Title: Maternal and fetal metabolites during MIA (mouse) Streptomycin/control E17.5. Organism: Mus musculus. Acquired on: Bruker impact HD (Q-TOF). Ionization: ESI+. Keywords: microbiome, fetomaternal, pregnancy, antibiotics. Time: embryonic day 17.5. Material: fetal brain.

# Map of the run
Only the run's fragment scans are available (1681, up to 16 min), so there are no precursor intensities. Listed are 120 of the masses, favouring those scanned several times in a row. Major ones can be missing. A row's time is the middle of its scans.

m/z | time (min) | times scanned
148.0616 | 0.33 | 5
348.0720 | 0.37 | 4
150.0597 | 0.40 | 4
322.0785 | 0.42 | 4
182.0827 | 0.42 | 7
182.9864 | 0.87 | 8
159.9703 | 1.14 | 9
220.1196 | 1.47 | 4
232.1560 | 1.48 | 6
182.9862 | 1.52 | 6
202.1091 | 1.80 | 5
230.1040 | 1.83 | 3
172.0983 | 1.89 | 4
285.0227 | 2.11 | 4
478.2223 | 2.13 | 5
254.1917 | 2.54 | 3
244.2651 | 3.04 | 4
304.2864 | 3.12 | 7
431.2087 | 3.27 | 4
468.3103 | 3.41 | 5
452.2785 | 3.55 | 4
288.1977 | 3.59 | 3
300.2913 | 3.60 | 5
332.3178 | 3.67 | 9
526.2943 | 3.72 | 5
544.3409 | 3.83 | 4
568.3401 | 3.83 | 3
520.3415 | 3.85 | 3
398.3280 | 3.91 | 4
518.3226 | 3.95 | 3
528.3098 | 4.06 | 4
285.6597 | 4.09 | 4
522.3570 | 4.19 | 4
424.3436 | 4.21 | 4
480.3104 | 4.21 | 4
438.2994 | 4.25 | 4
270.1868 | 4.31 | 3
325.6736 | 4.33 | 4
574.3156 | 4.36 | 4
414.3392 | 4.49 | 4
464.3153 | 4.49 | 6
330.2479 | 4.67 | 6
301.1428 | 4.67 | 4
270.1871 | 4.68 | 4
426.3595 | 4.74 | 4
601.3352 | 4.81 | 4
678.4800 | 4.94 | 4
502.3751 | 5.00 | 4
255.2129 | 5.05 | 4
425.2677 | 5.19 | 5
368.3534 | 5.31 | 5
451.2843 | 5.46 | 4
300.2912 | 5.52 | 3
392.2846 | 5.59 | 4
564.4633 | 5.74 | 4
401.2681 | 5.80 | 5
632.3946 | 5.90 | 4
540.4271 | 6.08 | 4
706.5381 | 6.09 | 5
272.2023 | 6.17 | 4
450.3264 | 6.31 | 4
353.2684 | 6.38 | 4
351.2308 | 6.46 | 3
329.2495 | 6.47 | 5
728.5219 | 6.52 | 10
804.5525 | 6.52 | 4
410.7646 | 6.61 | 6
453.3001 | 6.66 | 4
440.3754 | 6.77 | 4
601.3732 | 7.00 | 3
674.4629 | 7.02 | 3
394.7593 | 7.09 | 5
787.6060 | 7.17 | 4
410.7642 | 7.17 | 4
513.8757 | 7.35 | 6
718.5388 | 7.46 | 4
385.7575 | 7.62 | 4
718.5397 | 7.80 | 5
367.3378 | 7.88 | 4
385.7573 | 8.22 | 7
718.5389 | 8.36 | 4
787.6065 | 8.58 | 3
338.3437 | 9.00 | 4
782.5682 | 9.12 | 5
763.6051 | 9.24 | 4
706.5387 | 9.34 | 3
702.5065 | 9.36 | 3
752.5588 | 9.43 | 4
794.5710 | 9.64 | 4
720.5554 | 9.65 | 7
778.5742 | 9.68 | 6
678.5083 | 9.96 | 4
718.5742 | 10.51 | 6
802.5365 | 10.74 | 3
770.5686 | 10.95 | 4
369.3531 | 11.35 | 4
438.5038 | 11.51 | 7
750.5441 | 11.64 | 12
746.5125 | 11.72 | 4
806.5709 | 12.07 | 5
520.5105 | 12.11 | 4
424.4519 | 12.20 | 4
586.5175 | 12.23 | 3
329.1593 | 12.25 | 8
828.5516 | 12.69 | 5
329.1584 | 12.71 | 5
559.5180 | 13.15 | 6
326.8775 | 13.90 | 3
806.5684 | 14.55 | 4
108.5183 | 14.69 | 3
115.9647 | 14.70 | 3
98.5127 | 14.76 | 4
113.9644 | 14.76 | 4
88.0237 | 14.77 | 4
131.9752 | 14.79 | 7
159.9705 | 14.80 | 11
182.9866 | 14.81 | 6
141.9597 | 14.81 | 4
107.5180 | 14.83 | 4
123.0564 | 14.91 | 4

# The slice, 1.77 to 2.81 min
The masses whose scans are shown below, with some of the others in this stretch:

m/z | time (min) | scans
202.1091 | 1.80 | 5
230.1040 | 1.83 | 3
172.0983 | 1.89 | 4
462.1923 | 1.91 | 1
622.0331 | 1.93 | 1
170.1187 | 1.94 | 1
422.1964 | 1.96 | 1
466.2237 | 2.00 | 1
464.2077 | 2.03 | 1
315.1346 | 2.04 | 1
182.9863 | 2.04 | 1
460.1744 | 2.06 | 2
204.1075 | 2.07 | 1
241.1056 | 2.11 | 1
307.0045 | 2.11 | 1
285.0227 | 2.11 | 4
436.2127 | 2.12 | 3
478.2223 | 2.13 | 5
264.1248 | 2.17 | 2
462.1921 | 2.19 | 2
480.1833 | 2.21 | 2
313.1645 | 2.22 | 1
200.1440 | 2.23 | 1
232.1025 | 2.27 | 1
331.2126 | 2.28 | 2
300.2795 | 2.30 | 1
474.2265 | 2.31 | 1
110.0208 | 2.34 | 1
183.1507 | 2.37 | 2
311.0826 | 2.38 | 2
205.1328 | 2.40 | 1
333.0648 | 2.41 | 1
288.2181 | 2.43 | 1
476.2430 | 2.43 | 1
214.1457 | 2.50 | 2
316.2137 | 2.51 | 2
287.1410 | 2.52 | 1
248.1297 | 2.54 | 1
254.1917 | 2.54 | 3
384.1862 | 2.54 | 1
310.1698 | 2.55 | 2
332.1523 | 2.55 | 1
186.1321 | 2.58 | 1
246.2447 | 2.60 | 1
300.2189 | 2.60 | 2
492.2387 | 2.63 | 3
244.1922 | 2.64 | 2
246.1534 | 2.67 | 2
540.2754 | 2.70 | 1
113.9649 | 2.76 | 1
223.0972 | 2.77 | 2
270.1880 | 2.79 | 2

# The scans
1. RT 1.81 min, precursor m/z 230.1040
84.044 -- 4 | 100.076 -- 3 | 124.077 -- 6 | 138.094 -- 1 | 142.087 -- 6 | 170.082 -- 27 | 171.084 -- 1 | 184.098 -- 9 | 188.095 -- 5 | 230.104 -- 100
Ion formula probably C10H16NO5+.

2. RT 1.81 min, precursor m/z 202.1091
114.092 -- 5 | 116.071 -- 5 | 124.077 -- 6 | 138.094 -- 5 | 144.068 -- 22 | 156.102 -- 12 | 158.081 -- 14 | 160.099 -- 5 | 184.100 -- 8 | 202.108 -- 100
Composition C9H16NO4+; not identified further.

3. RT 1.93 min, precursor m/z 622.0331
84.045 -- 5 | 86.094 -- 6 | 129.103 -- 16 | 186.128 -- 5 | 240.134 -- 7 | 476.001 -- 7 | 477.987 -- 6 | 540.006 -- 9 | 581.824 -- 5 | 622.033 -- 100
Low-mass fragments fit 84.045 C4H6NO+. Often a marker: 84.045 (glutamate or glutamine fragment); isomers are possible. No formula scored well. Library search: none.

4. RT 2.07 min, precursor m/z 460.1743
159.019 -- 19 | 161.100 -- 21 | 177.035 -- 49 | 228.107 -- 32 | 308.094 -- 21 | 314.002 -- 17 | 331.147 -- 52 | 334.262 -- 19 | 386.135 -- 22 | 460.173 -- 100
No formula scored well. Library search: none.

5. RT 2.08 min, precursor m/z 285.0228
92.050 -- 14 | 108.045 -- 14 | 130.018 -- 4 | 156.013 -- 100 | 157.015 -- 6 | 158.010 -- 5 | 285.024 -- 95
[M+H]+ of C10H9ClN4O2S; best candidate, uncertain: Sulfachloropyridazine, Nc1ccc(S(=O)(=O)Nc2ccc(Cl)nn2)cc1. Class: Benzene and substituted derivatives.
Ranked candidates for C10H9ClN4O2S [M+H]+: 61% Sulfachloropyridazine, Nc1ccc(S(=O)(=O)Nc2ccc(Cl)nn2)cc1; 4% Sulfaclozine, Nc1ccc(S(=O)(=O)Nc2cncc(Cl)n2)cc1; 35% not listed

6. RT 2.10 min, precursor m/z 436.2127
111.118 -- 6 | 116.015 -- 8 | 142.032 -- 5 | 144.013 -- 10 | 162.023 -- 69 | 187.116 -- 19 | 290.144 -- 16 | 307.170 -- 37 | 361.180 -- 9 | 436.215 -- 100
C18H34N3O7S+; most likely C18H33N3O7S as [M+H]+. No structure assigned. Class: Carboxylic acids and derivatives.
Ranked candidates for C18H33N3O7S [M+H]+: 13% NC(CCC(=O)NC(CSCCCCCCCCO)C(=O)NCC(=O)O)C(=O)O (in silico); 3% CCCCCC(CCO)SCC(NC(=O)CCC(N)C(=O)O)C(=O)NCC(=O)O (in silico); 84% not listed

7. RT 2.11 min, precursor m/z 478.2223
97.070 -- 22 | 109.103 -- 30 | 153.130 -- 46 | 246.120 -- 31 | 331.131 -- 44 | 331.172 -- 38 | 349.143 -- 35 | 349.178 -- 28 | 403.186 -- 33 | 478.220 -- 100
Precursor loses C5H7NO3 to 349.178. Low-mass fragments fit 109.103 C8H13+. No formula scored well. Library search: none.

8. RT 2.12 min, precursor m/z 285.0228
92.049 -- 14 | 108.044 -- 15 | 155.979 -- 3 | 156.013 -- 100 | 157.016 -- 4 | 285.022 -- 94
[M+H]+ of C10H9ClN4O2S; best candidate, uncertain: Sulfachloropyridazine, Nc1ccc(S(=O)(=O)Nc2ccc(Cl)nn2)cc1. Class: Benzene and substituted derivatives.
Ranked candidates for C10H9ClN4O2S [M+H]+: 61% Sulfachloropyridazine, Nc1ccc(S(=O)(=O)Nc2ccc(Cl)nn2)cc1; 4% Sulfaclozine, Nc1ccc(S(=O)(=O)Nc2cncc(Cl)n2)cc1; 35% not listed

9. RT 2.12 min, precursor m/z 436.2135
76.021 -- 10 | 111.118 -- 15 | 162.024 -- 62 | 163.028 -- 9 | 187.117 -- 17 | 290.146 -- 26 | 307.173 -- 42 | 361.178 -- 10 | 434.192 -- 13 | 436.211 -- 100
Precursor loses C5H7NO3 to 307.173. C18H34N3O7S+; most likely C18H33N3O7S as [M+H]+. No structure assigned. Class: Carboxylic acids and derivatives.
Ranked candidates for C18H33N3O7S [M+H]+: 8% Glutamyl-S-(C8H17O)-cysteinylglycine, CCCCCCCC(O)SCC(NC(=O)CCC(N)C(=O)O)C(=O)NCC(=O)O; 5% CCC(O)CCCCCSCC(NC(=O)CCC(N)C(=O)O)C(=O)NCC(=O)O (in silico); 5% NC(CCC(=O)NC(CSCCCCCCCCO)C(=O)NCC(=O)O)C(=O)O (in silico); 82% not listed

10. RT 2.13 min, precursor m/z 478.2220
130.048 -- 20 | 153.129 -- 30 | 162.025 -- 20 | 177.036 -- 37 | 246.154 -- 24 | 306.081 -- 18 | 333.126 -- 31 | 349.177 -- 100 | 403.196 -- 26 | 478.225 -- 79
Precursor loses C5H7NO3 to 349.177. No formula scored well. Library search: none.

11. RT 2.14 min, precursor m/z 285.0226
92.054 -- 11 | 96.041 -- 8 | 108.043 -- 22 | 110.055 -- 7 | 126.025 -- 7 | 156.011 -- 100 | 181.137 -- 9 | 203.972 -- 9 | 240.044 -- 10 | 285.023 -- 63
[M+H]+ of C10H9ClN4O2S; best candidate, uncertain: Sulfachloropyridazine, Nc1ccc(S(=O)(=O)Nc2ccc(Cl)nn2)cc1. Class: Benzene and substituted derivatives.
Ranked candidates for C10H9ClN4O2S [M+H]+: 58% Sulfachloropyridazine, Nc1ccc(S(=O)(=O)Nc2ccc(Cl)nn2)cc1; 28% Sulfaclozine, Nc1ccc(S(=O)(=O)Nc2cncc(Cl)n2)cc1; 14% not listed

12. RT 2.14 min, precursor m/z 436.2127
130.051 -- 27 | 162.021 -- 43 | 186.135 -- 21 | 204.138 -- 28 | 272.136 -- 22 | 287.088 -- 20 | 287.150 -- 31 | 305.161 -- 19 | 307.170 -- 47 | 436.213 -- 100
Precursor loses C5H7NO3 to 307.170. C18H34N3O7S+; most likely C18H33N3O7S as [M+H]+. No structure assigned. Class: Carboxylic acids and derivatives. This scan alone may not settle the call.
Ranked candidates for C18H33N3O7S [M+H]+: 12% NC(CCC(=O)NC(CSCCCCCCCCO)C(=O)NCC(=O)O)C(=O)O (in silico); 3% CCCCCC(CCO)SCC(NC(=O)CCC(N)C(=O)O)C(=O)NCC(=O)O (in silico); 85% not listed

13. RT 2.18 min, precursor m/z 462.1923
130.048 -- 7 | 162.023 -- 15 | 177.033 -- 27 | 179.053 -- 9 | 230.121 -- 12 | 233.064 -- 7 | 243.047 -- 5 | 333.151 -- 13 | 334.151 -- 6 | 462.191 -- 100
Precursor loses C5H7NO3 to 333.151. No formula scored well. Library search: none.

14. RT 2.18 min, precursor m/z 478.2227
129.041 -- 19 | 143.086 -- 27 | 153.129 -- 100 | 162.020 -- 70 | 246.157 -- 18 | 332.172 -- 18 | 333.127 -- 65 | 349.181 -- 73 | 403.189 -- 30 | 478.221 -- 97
Precursor loses C2H5NO2 to 403.189, C5H7NO3 to 349.181. No formula scored well. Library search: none.

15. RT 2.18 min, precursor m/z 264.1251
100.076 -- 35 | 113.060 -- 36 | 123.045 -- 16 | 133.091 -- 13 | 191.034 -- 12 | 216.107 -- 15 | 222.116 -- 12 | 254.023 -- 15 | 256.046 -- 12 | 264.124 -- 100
Precursor loses C2H2O to 222.116. Ion formula probably C14H18NO4+.

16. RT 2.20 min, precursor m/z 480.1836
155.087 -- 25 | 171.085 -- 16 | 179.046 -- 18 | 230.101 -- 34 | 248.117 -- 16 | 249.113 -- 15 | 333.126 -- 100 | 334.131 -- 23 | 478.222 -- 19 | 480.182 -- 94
Low-mass fragments fit 155.087 C12H11+. No formula scored well. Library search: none.

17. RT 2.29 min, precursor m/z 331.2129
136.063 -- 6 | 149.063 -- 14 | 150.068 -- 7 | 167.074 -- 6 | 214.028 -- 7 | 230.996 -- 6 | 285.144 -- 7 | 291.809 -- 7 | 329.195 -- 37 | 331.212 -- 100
Ion formula probably C17H31O6+. The call may need more than this one scan.

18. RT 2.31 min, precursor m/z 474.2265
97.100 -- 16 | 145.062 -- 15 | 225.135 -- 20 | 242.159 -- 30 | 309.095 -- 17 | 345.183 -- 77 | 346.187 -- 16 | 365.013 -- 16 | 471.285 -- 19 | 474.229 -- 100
Precursor loses C5H7NO3 to 345.183. Low-mass fragments fit 97.100 C7H13+. No formula scored well. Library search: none.

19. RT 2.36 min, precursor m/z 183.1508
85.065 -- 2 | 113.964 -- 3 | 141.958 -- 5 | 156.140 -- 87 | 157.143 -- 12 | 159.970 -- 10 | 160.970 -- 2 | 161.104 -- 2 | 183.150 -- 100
C10H19N2O+; most likely C10H18N2O as [M+H]+. No structure assigned.

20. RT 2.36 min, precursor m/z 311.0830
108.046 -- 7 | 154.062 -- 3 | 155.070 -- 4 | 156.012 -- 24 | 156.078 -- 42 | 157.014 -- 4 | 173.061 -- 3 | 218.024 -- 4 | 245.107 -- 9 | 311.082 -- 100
[M+H]+ of C12H14N4O4S: Sulfadimethoxine, COc1cc(NS(=O)(=O)c2ccc(N)cc2)nc(OC)n1, or an isomer much like it.
Ranked candidates for C12H14N4O4S [M+H]+: 40% Sulfadimethoxine, COc1cc(NS(=O)(=O)c2ccc(N)cc2)nc(OC)n1; 9% sulphamoprine, COc1cc(OC)nc(NS(=O)(=O)c2ccc(N)cc2)n1; 5% Sulfadoxine, COc1ncnc(NS(=O)(=O)c2ccc(N)cc2)c1OC; 46% not listed

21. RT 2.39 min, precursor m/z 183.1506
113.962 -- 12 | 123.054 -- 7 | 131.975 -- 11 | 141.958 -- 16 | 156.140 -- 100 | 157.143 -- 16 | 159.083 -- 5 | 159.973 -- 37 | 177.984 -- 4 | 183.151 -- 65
Precursor loses HCN to 156.140. C10H19N2O+; most likely C10H18N2O as [M+H]+. No structure assigned. This scan alone may not settle the call.

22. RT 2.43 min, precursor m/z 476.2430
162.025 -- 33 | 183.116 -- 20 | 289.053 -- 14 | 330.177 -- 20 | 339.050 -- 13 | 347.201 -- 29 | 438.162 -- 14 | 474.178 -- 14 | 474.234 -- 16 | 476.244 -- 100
Precursor loses C5H7NO3 to 347.201. No formula scored well. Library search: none.

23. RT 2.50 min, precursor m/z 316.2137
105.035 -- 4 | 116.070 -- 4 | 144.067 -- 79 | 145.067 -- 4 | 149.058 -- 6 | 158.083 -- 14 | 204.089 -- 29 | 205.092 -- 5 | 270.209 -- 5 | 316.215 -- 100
C16H30NO5+; most likely C16H29NO5 as [M+H]+. No structure assigned. Class: Carboxylic acids and derivatives.

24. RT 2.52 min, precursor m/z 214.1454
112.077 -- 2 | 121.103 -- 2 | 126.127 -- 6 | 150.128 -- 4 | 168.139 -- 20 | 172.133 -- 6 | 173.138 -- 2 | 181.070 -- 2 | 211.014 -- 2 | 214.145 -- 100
Precursor loses CH2O2 to 168.139. C11H20NO3+; most likely C11H19NO3 as [M+H]+. No structure assigned. Class: Carboxylic acids and derivatives.

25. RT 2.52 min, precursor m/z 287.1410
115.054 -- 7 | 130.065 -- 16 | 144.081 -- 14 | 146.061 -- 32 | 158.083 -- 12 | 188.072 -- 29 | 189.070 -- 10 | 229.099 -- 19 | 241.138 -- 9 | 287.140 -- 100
C16H19N2O3+; most likely C16H18N2O3 as [M+H]+. No structure assigned.
Ranked candidates for C16H18N2O3 [M+H]+: 49% CC(=O)C=C(C)NC(Cc1c[nH]c2ccccc12)C(=O)O; 51% not listed

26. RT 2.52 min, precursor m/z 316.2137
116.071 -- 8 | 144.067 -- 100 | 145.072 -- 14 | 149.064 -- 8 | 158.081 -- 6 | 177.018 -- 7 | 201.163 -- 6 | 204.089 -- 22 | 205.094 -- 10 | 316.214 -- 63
C16H30NO5+; most likely C16H29NO5 as [M+H]+. No structure assigned.

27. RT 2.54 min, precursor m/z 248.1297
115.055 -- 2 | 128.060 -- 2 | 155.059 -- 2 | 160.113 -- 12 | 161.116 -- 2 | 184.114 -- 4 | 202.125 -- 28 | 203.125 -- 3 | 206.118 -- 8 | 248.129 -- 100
C14H18NO3+; most likely C14H17NO3 as [M+H]+. No structure assigned. Class: Carboxylic acids and derivatives.
Ranked candidates for C14H17NO3 [M+H]+: 44% 2-(4-oxopent-2-en-2-ylamino)-3-phenylpropanoic acid, CC(=O)C=C(C)NC(Cc1ccccc1)C(=O)O; 56% not listed

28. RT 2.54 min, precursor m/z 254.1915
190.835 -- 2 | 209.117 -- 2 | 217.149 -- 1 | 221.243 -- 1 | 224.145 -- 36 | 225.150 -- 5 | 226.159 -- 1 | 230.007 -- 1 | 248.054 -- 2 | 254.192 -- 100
Ion formula probably C18H24N+. This scan alone may not settle the call.

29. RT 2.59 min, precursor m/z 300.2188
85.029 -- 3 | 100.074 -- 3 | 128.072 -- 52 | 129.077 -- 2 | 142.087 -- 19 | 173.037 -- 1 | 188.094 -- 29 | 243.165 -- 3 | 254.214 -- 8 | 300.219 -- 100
C16H30NO4+; most likely C16H29NO4 as [M+H]+. No structure assigned. Class: Carboxylic acids and derivatives.
Ranked candidates for C16H29NO4 [M+H]+: 22% 4-(2-ethylhexoxy)-4-oxo-2-pyrrolidin-1-ylbutanoic acid, CCCCC(CC)COC(=O)CC(C(=O)O)N1CCCC1; 8% CCCCC(CC)COC(=O)CCN1CCCC1C(=O)O (in silico); 70% not listed

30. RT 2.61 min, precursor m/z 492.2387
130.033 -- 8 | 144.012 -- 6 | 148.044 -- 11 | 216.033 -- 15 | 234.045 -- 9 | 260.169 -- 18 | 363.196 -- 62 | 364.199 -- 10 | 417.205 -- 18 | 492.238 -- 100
C21H38N3O8S+; most likely C21H37N3O8S as [M+H]+. No structure assigned. Class: Carboxylic acids and derivatives.

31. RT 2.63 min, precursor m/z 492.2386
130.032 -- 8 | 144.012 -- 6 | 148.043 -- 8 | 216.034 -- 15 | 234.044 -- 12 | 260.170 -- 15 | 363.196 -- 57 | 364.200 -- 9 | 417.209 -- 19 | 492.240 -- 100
C21H38N3O8S+; most likely C21H37N3O8S as [M+H]+. No structure assigned. Class: Carboxylic acids and derivatives.

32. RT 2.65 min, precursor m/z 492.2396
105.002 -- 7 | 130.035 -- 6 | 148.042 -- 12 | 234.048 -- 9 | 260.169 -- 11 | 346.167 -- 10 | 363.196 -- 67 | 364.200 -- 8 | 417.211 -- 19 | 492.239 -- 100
C21H38N3O8S+; most likely C21H37N3O8S as [M+H]+. No structure assigned. Class: Carboxylic acids and derivatives.

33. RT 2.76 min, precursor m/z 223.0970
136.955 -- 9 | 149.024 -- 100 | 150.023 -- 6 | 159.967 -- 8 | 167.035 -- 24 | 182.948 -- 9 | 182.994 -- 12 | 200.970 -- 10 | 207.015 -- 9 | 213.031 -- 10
C12H15O4+; most likely C12H14O4 as [M+H]+. No structure assigned.
Ranked candidates for C12H14O4 [M+H]+: 11% Diethyl phthalate, CCOC(=O)c1ccccc1C(=O)OCC; 89% not listed

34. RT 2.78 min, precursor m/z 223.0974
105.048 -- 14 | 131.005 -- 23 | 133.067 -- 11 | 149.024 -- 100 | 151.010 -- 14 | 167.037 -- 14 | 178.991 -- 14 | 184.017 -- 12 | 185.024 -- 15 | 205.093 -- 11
C12H15O4+; most likely C12H14O4 as [M+H]+. No structure assigned. Much of the strong signal is not assigned to this ion.

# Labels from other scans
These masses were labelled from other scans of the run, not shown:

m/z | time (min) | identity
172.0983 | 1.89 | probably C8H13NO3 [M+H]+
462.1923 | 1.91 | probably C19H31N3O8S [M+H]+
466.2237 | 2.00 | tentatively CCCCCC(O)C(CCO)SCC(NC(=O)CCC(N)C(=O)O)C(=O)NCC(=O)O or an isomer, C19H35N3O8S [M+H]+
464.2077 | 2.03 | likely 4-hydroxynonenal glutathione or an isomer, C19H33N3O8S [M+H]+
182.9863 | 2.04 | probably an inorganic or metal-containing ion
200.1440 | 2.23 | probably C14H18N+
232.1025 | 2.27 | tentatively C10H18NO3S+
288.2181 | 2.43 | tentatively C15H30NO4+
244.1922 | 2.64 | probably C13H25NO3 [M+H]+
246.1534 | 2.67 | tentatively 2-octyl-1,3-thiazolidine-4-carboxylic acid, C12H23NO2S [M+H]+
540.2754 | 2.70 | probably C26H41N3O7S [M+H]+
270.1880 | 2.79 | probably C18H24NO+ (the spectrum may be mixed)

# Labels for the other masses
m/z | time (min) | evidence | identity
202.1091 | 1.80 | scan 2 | C9H16NO4+
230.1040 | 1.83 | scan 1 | tentatively C10H16NO5+
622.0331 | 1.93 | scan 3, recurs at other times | no label (perhaps background, or a peak's tail)
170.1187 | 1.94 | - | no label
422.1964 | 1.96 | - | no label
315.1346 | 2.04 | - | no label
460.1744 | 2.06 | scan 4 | no label
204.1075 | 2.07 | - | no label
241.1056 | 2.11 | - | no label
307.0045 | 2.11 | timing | probably [M+Na]+ of the molecule that gives 285.0227 (tentatively Sulfachloropyridazine), often an added standard
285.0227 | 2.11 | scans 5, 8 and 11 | tentatively Sulfachloropyridazine, C10H9ClN4O2S [M+H]+, often an added standard
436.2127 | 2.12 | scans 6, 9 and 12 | probably C18H33N3O7S [M+H]+
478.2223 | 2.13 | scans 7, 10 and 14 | no label
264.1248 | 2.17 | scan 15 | tentatively C14H18NO4+
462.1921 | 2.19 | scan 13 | no label
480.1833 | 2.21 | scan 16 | no label
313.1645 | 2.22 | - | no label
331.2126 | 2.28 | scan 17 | tentatively C17H31O6+
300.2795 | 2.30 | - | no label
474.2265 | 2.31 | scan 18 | no label
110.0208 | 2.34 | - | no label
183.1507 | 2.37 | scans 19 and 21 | probably C10H18N2O [M+H]+
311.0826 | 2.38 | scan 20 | Sulfadimethoxine or an isomer, C12H14N4O4S [M+H]+, often an added standard
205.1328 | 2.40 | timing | probably [M+Na]+ of the molecule that gives 183.1507 (C10H18N2O)
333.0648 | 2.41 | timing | probably [M+Na]+ of the molecule that gives 311.0826 (Sulfadimethoxine or an isomer), often an added standard
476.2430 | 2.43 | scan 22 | no label
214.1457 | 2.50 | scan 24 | probably C11H19NO3 [M+H]+
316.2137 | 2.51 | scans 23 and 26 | probably C16H29NO5 [M+H]+
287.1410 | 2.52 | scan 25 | probably C16H18N2O3 [M+H]+
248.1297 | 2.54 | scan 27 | probably C14H17NO3 [M+H]+
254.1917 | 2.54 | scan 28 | tentatively C18H24N+
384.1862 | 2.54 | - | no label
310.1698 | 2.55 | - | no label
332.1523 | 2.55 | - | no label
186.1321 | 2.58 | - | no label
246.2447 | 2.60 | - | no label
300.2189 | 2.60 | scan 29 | probably C16H29NO4 [M+H]+
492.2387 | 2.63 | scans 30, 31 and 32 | probably C21H37N3O8S [M+H]+
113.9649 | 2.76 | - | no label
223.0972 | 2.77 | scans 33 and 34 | probably C12H14O4 [M+H]+

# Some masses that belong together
- At 2.11 min, 2 masses probably come from one molecule, tentatively Sulfachloropyridazine (C10H9ClN4O2S), often an added standard: 285.0227 [M+H]+ and 307.0045 [M+Na]+.
- At 2.37 min, 2 masses probably come from one molecule, C10H18N2O: 183.1507 [M+H]+ and 205.1328 [M+Na]+.
- At 2.38 min, 2 masses probably come from one molecule, Sulfadimethoxine or an isomer (C12H14N4O4S), often an added standard: 311.0826 [M+H]+ and 333.0648 [M+Na]+.